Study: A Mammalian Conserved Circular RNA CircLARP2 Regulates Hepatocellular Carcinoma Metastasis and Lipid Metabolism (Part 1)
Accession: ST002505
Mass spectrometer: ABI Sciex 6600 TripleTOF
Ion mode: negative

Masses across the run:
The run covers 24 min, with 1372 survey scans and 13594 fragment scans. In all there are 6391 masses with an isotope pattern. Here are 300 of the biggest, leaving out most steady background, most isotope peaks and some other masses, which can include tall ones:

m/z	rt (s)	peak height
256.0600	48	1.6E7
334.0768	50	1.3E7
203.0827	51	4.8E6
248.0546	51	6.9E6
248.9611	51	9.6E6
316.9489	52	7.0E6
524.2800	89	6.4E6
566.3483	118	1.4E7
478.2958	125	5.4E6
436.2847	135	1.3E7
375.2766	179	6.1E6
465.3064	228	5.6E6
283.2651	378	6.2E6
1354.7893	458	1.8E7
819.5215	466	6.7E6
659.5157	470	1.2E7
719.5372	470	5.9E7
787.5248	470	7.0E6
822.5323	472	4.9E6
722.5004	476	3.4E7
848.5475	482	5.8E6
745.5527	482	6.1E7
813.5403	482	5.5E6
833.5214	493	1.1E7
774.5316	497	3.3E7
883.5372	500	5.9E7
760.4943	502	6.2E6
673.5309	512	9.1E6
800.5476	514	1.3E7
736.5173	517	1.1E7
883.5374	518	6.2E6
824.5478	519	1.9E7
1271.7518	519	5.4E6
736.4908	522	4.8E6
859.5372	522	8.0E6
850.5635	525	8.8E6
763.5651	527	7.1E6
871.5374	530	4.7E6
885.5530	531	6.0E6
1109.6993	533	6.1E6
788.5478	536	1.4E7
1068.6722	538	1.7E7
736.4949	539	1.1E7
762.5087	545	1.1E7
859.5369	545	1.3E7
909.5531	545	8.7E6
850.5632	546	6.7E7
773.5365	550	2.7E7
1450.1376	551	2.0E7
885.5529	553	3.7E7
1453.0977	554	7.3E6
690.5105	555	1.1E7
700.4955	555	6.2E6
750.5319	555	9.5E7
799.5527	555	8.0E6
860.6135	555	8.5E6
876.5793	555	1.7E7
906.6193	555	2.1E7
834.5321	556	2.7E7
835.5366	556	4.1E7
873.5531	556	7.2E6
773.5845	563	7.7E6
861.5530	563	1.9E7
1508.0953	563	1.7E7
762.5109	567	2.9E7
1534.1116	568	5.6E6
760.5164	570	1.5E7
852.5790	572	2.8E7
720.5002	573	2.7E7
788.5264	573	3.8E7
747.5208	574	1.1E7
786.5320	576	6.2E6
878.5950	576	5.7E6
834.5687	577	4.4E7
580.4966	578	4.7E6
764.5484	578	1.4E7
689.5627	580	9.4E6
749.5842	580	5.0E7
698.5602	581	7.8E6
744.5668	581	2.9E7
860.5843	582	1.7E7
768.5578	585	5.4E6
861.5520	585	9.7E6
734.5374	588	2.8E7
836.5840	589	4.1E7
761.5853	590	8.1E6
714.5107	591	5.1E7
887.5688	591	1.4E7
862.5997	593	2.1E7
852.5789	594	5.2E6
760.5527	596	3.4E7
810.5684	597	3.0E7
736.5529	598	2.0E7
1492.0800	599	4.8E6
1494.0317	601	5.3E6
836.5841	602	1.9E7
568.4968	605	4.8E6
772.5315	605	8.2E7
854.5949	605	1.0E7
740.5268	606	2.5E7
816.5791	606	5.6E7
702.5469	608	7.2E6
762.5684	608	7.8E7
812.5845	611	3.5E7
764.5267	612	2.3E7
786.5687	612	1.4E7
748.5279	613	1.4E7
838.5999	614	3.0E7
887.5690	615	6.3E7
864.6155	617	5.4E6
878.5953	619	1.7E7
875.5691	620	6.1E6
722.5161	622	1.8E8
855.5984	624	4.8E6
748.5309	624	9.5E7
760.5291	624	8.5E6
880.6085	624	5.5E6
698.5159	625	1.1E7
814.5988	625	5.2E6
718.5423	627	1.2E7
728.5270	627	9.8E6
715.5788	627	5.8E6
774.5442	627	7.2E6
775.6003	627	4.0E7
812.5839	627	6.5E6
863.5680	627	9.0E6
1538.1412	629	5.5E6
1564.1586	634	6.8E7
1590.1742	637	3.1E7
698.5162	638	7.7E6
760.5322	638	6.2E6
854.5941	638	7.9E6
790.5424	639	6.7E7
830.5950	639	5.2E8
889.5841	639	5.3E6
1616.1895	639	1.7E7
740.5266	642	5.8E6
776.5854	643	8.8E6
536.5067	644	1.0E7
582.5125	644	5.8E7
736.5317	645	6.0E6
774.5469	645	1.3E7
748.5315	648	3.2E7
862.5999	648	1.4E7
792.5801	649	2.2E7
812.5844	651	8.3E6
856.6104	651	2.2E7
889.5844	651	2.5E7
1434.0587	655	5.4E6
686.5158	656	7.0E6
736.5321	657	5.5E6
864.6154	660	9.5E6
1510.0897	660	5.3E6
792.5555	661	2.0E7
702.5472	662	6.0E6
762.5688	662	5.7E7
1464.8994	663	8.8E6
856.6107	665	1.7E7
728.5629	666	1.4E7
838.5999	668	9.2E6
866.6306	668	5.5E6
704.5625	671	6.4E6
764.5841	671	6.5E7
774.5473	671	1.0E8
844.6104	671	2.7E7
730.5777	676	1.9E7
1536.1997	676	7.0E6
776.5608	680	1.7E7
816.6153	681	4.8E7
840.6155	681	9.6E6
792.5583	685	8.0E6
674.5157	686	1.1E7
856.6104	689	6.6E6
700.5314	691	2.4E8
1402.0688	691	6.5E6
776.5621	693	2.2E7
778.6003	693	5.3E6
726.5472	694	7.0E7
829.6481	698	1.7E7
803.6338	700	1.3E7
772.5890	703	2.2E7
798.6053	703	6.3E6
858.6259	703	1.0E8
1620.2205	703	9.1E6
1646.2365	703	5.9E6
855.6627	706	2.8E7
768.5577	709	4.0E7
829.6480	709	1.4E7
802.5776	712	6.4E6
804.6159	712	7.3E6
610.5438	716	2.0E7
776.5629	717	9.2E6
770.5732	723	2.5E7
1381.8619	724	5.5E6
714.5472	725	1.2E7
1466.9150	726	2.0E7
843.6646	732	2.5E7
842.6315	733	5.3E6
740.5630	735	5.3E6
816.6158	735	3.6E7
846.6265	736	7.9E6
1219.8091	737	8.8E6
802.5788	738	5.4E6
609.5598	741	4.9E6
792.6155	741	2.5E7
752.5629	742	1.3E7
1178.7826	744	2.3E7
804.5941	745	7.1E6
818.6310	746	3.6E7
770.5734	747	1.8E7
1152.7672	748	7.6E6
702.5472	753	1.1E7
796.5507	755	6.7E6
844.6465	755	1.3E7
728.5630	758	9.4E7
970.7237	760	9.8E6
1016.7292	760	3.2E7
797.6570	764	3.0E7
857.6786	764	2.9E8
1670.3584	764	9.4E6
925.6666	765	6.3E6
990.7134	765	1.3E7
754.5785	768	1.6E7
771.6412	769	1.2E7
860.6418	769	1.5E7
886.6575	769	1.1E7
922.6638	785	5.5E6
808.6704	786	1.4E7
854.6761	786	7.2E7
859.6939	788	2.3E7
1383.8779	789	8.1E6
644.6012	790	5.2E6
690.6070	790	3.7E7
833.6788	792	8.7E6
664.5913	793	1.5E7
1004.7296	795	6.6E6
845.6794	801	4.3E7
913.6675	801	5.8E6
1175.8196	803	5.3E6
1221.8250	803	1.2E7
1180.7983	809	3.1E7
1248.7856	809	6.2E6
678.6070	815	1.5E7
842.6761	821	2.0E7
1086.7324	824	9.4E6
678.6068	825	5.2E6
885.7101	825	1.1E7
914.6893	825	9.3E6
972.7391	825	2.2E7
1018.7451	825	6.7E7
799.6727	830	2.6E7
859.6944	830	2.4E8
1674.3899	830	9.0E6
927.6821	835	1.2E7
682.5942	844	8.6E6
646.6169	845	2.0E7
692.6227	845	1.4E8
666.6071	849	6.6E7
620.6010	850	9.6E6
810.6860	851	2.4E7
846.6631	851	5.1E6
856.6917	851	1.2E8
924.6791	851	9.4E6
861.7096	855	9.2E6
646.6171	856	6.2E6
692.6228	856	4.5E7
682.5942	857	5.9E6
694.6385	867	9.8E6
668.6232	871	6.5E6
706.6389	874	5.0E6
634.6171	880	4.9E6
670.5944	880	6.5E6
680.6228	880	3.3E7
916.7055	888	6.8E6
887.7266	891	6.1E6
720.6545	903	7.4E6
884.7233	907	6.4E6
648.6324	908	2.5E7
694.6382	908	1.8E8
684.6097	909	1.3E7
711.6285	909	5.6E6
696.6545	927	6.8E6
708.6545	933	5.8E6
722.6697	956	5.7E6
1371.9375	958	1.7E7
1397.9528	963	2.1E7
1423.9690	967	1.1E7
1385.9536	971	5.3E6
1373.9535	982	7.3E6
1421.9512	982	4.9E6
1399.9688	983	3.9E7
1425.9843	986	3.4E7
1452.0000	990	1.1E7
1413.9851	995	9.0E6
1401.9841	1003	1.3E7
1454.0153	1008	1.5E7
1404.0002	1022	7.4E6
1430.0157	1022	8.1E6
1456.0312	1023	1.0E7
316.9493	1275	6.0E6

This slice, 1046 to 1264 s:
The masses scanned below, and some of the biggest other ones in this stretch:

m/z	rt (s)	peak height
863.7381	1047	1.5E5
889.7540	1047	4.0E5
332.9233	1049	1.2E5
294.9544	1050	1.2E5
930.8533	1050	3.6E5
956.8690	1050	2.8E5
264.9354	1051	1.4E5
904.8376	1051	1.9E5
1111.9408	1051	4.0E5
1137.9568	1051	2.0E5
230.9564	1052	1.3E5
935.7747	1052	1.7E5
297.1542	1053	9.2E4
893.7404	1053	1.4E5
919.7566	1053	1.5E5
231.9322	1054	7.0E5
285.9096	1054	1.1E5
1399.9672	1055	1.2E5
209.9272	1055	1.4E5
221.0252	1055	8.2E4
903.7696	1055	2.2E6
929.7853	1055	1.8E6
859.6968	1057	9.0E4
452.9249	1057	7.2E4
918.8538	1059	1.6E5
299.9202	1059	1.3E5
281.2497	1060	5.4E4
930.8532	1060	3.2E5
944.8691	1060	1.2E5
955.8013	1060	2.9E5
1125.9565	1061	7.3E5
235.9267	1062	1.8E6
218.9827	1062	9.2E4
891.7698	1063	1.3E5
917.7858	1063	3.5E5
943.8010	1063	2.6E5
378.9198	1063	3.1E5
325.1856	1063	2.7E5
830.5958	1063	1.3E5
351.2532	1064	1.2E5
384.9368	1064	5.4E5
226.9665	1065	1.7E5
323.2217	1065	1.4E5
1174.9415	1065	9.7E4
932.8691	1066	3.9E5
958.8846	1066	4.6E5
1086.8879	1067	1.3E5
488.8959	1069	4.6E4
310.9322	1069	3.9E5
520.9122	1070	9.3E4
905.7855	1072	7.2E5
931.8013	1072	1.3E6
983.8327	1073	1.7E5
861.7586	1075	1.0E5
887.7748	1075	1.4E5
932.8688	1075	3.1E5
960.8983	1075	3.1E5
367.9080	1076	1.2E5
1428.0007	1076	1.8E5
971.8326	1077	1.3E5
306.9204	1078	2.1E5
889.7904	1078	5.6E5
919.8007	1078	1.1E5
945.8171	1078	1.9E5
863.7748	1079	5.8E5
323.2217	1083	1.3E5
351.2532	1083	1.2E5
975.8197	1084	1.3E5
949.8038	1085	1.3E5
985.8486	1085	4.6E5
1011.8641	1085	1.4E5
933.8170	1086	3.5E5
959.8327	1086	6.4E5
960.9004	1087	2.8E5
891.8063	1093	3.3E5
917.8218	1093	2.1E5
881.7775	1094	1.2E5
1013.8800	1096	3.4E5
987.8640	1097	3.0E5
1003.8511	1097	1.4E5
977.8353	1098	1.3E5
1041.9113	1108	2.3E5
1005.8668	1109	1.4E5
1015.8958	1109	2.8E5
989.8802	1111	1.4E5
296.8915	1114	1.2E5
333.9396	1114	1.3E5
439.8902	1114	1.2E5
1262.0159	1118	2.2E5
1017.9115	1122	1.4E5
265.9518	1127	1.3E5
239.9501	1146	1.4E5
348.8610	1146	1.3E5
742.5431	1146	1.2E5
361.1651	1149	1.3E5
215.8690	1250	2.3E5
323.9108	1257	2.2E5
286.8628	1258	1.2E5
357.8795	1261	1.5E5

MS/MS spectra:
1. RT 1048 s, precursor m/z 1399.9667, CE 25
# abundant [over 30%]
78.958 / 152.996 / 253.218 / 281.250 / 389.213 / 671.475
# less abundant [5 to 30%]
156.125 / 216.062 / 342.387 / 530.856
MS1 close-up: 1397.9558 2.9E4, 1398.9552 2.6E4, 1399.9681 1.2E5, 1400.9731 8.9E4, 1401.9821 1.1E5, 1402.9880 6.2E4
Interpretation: Ion formula probably C77H141O17P2-. This scan alone may not settle the call. Estimated probability 0.81.
Annotated peaks: 389.213: C26H29O3- | 281.250: C18H33O2- | 253.218: C16H29O2- | 152.996: C3H6O5P- | 78.958: O3P-

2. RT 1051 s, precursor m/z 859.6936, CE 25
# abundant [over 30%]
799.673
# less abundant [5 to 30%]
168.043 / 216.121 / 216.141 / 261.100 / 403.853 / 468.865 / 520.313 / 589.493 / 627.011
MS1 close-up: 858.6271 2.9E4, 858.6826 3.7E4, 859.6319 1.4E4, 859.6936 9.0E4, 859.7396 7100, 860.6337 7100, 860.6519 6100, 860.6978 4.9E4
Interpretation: [M+HCOO]- of SM 42:1;O2, C47H95N2O6P (rule-based lipid annotation).
Annotated peaks: 799.673: C46H92N2O6P- | 168.043: C4H11NO4P-

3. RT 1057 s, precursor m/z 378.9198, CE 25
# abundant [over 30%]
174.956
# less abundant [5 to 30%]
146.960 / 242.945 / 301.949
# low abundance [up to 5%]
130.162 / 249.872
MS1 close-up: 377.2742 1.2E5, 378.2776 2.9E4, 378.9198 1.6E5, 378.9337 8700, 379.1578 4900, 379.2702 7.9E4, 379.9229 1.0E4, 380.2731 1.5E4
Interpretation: Likely inorganic or metal-containing ion. Estimated probability 0.80.

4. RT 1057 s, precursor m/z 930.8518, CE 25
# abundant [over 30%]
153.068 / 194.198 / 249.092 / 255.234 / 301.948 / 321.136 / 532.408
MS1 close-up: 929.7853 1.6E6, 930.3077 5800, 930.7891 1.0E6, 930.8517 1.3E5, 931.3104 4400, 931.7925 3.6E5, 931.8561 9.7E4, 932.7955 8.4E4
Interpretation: Ion formula probably C59H112NO6-. This scan alone may not settle the call. Much of the strong signal is not assigned to this ion. The spectrum may be mixed.

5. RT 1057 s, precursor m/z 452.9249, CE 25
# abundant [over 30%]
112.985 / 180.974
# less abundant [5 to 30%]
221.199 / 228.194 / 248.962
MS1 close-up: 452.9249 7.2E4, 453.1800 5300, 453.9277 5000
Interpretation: Likely inorganic or metal-containing ion. Estimated probability 0.65.

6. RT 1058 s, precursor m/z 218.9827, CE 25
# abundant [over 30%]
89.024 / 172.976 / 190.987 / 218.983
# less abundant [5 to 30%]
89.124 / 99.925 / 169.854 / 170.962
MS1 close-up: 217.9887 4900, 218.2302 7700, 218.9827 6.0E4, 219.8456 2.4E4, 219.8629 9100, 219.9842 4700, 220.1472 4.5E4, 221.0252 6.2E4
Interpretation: Likely inorganic or metal-containing ion. Estimated probability 0.80.

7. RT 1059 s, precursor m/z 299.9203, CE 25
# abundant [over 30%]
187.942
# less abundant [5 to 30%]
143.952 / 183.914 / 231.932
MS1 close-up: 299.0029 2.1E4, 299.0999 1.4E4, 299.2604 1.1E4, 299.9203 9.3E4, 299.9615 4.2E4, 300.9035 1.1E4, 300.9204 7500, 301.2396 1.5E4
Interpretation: Likely inorganic or metal-containing ion. Estimated probability 0.80.

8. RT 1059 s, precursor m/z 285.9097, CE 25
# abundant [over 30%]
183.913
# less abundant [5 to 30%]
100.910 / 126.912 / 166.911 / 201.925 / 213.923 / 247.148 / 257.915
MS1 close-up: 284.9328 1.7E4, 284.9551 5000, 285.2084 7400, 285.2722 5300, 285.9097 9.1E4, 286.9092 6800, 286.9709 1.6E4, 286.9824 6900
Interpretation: Likely inorganic or metal-containing ion. Estimated probability 0.80.

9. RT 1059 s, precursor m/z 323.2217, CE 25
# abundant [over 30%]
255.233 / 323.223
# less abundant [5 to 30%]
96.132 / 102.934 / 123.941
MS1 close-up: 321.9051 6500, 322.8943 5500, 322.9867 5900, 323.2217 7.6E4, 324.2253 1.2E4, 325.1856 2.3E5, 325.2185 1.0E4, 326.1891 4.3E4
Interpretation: Ion formula probably C17H32NaO4-. This ion alone may not settle the call. Estimated probability 0.85.
Annotated peaks: 323.223: C17H32NaO4- precursor | 255.233: C16H31O2-

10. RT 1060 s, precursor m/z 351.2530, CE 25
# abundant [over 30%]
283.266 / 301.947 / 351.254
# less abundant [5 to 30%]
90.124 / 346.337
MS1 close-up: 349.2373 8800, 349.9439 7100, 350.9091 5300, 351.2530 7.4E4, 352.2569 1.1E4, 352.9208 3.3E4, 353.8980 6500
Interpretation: Ion formula probably C19H36NaO4-. This ion alone may not settle the call.

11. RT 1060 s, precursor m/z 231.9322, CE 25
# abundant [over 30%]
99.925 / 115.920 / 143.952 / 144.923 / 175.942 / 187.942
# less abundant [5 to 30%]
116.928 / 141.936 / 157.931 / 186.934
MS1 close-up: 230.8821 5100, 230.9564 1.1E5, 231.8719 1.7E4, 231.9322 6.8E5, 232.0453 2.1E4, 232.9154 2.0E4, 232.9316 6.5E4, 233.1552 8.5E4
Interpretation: Likely inorganic or metal-containing ion. Estimated probability 0.80.

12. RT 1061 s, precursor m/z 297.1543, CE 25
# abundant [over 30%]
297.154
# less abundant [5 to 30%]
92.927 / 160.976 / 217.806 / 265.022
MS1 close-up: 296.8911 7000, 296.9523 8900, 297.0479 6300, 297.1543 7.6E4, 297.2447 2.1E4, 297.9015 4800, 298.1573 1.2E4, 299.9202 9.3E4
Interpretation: Likely inorganic or metal-containing ion. This scan alone may not settle the call. Estimated probability 0.78.

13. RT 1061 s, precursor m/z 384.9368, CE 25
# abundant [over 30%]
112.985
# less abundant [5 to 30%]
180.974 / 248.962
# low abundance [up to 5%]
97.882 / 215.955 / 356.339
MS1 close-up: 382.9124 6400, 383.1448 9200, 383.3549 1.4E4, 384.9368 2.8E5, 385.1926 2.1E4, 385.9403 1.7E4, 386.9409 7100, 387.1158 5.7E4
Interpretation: Reads as salt cluster ion (C6O6F9Na2-). Estimated probability 0.96.

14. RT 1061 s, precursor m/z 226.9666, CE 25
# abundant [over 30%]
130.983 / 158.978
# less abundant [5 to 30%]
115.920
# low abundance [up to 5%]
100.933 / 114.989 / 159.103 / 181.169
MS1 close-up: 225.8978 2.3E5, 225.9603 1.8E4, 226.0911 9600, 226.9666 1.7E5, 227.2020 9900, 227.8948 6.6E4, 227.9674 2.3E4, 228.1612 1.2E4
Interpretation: Likely inorganic or metal-containing ion. Estimated probability 0.80.

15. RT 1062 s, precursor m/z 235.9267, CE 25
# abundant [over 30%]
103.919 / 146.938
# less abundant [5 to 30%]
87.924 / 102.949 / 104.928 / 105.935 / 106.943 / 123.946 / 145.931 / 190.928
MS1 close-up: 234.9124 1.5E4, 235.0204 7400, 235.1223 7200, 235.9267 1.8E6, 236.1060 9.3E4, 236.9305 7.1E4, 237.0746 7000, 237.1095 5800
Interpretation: Likely inorganic or metal-containing ion. Estimated probability 0.80.

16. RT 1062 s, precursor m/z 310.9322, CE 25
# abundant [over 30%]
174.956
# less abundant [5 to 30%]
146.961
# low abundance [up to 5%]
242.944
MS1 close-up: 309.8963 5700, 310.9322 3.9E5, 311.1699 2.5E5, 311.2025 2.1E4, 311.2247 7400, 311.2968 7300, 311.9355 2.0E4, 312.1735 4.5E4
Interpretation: Likely inorganic or metal-containing ion. Estimated probability 0.80.

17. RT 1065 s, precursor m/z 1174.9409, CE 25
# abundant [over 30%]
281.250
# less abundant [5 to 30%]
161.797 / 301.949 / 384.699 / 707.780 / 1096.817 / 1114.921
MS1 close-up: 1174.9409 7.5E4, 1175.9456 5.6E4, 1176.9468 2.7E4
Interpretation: Ion formula probably C70H129NO10P-. Estimated probability 0.82.
Possible structures for C69H128NO8P [M+HCOO]- (probability): CCCCCC=CCC=CCC=CCCCCC(=O)NCCOP(=O)(O)OCC(COC=CCCCCCCCCCCCCCCCCCCCCCCCCCC)OC(=O)CCCCCCCC=CCCCCCCCC: 9% | CCCCCC=CCC=CCC=CCCCCC(=O)NCCOP(=O)(O)OCC(COC=CCCCCCCCCCCCCCCCCCCCCCCCCCC)OC(=O)CCCCCCCCCC=CCCCCCC: 5% | not listed: 86%
Annotated peaks: 1114.921: C68H125NO8P- | 281.250: C18H33O2-

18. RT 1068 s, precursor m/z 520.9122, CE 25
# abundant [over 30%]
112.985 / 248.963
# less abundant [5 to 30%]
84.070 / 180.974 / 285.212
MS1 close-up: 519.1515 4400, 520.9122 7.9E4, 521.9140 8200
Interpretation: Likely inorganic or metal-containing ion. Estimated probability 0.80.

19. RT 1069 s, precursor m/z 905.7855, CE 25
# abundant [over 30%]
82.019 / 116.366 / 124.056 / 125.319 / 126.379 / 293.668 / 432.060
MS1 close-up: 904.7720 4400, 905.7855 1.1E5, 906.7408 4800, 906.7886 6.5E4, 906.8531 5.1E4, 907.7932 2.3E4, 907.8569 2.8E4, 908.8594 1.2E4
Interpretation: Ion formula probably C56H105O8-. This scan alone may not settle the call. Much of the strong signal is not assigned to this ion.

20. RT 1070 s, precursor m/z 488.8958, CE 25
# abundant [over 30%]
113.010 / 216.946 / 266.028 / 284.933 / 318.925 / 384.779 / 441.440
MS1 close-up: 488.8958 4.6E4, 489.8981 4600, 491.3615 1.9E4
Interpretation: Likely inorganic or metal-containing ion. Estimated probability 0.65.

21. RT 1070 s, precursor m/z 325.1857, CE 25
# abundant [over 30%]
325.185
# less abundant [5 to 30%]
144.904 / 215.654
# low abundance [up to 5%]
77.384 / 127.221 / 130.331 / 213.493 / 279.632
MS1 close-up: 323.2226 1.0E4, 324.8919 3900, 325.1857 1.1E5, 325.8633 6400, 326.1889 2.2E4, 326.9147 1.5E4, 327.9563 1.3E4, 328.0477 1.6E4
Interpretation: Ion formula probably C18H29O3S-. This scan alone may not settle the call.

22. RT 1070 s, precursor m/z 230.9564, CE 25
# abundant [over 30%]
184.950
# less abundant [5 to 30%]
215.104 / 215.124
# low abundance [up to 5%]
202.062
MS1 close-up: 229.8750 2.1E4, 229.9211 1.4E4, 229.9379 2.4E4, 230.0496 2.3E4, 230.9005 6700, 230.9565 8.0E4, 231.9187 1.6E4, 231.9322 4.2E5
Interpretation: Likely inorganic or metal-containing ion. This scan alone may not settle the call. Estimated probability 0.78.

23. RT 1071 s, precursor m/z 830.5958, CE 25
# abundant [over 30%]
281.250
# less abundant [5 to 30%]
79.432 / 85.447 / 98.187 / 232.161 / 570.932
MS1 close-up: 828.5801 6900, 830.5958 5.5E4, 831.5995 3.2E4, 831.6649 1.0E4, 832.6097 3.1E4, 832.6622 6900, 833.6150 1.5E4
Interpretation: Tentatively the lipid PC 36:2 (C44H84NO8P, [M+HCOO]-). Estimated probability 0.64.
Annotated peaks: 281.250: C18H33O2-

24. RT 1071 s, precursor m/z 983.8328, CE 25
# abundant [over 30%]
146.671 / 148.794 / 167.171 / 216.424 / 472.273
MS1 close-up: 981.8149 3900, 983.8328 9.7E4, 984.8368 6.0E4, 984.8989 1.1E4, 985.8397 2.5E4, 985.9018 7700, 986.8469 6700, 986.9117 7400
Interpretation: Ion formula probably C62H111O8-. This scan alone may not settle the call. Much of the strong signal is not assigned to this ion.

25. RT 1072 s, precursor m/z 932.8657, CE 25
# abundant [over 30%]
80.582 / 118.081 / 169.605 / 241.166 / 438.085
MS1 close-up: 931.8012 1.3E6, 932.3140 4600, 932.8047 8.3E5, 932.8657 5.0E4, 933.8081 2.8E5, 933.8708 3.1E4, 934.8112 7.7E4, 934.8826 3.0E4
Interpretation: Ion formula probably C59H114NO6-. This scan alone may not settle the call. Much of the strong signal is not assigned to this ion. The spectrum may be mixed.

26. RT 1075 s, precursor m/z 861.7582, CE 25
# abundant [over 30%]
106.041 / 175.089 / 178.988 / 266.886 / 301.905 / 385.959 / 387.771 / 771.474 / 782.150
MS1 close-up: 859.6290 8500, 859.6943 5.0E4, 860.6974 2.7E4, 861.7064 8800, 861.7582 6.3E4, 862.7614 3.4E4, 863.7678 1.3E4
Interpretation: Ion formula probably C54H101O7-. This scan alone may not settle the call. Much of the strong signal is not assigned to this ion.

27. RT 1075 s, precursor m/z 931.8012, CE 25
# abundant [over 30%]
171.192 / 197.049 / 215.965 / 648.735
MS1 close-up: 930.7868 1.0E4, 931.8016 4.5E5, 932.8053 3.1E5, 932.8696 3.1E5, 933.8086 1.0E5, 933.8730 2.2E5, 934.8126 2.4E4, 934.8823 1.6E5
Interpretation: Ion formula probably C58H107O8-. This scan alone may not settle the call. Much of the strong signal is not assigned to this ion.

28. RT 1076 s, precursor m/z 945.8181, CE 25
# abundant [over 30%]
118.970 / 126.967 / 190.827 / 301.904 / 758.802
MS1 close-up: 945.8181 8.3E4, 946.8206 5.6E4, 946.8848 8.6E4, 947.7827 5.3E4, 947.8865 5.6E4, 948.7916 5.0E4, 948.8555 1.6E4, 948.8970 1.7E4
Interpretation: Ion formula probably C59H109O8-. This scan alone may not settle the call. Much of the strong signal is not assigned to this ion.

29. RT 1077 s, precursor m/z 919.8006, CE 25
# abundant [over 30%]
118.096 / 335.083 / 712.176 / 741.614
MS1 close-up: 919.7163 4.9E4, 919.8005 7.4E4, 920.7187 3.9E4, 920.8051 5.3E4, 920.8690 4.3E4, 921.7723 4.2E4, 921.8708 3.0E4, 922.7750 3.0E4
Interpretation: Ion formula probably C57H107O8-. Much of the strong signal is not assigned to this ion.

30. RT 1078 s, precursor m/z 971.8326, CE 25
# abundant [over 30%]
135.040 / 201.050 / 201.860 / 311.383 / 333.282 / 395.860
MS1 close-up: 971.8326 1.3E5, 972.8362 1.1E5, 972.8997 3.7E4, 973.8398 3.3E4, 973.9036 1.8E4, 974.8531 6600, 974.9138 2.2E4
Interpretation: Likely formula C60H110O6 ([M+HCOO]-, ion C61H111O8-). Much of the strong signal is not assigned to this ion.

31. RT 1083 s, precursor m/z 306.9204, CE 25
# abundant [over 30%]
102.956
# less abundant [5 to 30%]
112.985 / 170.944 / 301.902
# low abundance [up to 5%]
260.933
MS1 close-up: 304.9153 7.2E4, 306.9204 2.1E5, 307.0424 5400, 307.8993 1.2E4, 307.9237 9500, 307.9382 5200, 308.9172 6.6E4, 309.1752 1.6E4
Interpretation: Likely inorganic or metal-containing ion. Estimated probability 0.80.

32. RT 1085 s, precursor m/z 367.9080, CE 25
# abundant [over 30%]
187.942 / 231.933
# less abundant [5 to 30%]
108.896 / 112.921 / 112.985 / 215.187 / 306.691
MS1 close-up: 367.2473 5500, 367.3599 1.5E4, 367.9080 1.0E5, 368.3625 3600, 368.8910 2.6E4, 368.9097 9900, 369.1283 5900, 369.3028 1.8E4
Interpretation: Likely inorganic or metal-containing ion. Estimated probability 0.80.

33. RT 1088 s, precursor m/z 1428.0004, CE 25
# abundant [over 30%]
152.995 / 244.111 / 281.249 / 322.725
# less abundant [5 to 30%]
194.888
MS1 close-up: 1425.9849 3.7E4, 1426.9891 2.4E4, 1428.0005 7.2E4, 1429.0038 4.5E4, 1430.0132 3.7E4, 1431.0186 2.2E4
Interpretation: Ion formula probably C79H145O17P2-. Estimated probability 0.64.
Annotated peaks: 281.249: C18H33O2- | 244.111: C15H16O3-• | 152.995: C3H6O5P-

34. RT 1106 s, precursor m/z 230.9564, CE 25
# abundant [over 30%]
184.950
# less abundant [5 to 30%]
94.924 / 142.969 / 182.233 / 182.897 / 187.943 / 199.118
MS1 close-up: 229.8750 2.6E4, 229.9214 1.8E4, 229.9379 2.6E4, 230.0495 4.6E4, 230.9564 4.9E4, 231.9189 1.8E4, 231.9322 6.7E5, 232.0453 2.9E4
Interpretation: Likely inorganic or metal-containing ion. Estimated probability 0.80.

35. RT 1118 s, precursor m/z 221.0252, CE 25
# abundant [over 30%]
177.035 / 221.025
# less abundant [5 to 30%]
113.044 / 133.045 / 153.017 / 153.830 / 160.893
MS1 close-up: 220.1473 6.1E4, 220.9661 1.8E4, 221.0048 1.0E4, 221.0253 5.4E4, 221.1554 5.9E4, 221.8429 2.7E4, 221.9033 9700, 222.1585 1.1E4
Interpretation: Precursor loses CO2 to 177.035. Ranked ion formulas (unconfirmed): C6H9N2O5S- 0.22. The spectrum may be mixed.

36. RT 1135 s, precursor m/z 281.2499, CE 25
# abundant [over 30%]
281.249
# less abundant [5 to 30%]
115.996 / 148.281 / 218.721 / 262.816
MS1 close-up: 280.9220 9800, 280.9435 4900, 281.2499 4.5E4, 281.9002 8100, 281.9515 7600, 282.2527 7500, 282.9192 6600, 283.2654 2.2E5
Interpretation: Ion formula probably C18H33O2-. This scan alone may not settle the call.

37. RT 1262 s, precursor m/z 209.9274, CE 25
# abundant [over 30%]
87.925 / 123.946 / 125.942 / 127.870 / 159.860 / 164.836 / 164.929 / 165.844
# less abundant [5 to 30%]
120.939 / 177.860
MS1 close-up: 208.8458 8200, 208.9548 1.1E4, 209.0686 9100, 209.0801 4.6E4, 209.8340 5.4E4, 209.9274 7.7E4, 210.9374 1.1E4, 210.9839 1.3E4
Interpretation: Likely inorganic or metal-containing ion. Estimated probability 0.80.

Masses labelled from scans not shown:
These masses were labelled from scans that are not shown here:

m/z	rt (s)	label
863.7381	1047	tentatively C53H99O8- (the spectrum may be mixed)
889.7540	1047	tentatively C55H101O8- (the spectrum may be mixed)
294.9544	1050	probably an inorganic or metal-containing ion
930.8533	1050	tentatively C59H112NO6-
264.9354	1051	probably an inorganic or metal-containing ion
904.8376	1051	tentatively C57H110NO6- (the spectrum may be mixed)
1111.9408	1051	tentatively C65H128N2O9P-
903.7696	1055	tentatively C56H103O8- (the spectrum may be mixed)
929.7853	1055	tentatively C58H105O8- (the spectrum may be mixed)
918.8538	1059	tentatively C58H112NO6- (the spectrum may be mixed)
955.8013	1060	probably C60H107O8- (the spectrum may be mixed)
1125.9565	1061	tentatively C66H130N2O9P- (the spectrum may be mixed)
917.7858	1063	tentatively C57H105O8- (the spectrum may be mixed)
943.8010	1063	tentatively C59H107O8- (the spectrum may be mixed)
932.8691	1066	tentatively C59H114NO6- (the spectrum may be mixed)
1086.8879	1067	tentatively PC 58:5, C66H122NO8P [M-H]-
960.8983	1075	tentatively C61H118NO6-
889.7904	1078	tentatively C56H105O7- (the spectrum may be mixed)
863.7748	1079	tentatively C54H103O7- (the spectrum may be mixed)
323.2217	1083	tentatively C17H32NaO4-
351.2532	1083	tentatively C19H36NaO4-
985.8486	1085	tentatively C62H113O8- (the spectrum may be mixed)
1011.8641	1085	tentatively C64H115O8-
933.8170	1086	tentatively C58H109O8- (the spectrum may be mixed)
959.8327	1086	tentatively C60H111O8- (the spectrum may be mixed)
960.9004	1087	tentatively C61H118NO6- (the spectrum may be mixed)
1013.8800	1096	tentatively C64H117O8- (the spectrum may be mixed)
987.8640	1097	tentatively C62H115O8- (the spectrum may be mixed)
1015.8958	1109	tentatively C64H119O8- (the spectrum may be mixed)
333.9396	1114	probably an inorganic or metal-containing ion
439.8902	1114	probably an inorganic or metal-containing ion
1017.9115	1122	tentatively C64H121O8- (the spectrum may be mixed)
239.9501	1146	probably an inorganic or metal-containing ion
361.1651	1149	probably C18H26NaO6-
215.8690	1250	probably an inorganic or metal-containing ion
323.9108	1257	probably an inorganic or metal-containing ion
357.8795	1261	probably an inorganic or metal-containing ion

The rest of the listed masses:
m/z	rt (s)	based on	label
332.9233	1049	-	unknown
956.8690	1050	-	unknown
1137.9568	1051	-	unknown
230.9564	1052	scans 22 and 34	probably an inorganic or metal-containing ion
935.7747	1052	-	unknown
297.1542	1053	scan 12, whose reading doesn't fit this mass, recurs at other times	unknown (perhaps background, or a peak's tail)
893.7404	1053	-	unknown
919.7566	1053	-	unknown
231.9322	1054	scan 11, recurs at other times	probably an inorganic or metal-containing ion (perhaps background, or a peak's tail)
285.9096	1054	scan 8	probably an inorganic or metal-containing ion
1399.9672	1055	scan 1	tentatively C77H141O17P2-
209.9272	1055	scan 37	probably an inorganic or metal-containing ion
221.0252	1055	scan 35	unknown
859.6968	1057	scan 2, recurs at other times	SM 42:1;O2, C47H95N2O6P [M+HCOO]- (perhaps background, or a peak's tail)
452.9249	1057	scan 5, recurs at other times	probably an inorganic or metal-containing ion (perhaps background, or a peak's tail)
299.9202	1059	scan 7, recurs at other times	probably an inorganic or metal-containing ion (perhaps background, or a peak's tail)
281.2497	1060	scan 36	tentatively C18H33O2-
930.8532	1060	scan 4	tentatively C59H112NO6- (the spectrum may be mixed)
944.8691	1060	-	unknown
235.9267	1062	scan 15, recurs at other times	probably an inorganic or metal-containing ion (perhaps background, or a peak's tail)
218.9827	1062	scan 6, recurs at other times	probably an inorganic or metal-containing ion (perhaps background, or a peak's tail)
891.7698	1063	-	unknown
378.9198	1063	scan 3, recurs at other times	probably an inorganic or metal-containing ion (perhaps background, or a peak's tail)
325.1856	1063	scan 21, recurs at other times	tentatively C18H29O3S- (perhaps background, or a peak's tail)
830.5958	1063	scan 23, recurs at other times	tentatively PC 36:2, C44H84NO8P [M+HCOO]- (perhaps background, or a peak's tail)
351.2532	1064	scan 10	tentatively C19H36NaO4-
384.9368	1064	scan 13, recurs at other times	probably a salt cluster ion (perhaps background, or a peak's tail)
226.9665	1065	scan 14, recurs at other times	probably an inorganic or metal-containing ion (perhaps background, or a peak's tail)
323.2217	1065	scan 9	tentatively C17H32NaO4-
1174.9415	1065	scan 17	tentatively C70H129NO10P-
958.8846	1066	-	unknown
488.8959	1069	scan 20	probably an inorganic or metal-containing ion
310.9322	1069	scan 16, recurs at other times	probably an inorganic or metal-containing ion (perhaps background, or a peak's tail)
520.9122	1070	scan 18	probably an inorganic or metal-containing ion
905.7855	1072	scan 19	tentatively C56H105O8- (the spectrum may be mixed)
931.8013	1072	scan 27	tentatively C58H107O8- (the spectrum may be mixed)
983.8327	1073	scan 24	tentatively C62H111O8- (the spectrum may be mixed)
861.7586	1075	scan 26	tentatively C54H101O7- (the spectrum may be mixed)
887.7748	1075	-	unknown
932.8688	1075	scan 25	tentatively C59H114NO6- (the spectrum may be mixed)
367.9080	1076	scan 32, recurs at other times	probably an inorganic or metal-containing ion (perhaps background, or a peak's tail)
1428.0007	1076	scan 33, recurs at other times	tentatively C79H145O17P2- (perhaps background, or a peak's tail)
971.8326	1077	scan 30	probably C60H110O6 [M+HCOO]- (the spectrum may be mixed)
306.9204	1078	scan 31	probably an inorganic or metal-containing ion
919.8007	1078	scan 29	tentatively C57H107O8- (the spectrum may be mixed)
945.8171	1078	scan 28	tentatively C59H109O8- (the spectrum may be mixed)
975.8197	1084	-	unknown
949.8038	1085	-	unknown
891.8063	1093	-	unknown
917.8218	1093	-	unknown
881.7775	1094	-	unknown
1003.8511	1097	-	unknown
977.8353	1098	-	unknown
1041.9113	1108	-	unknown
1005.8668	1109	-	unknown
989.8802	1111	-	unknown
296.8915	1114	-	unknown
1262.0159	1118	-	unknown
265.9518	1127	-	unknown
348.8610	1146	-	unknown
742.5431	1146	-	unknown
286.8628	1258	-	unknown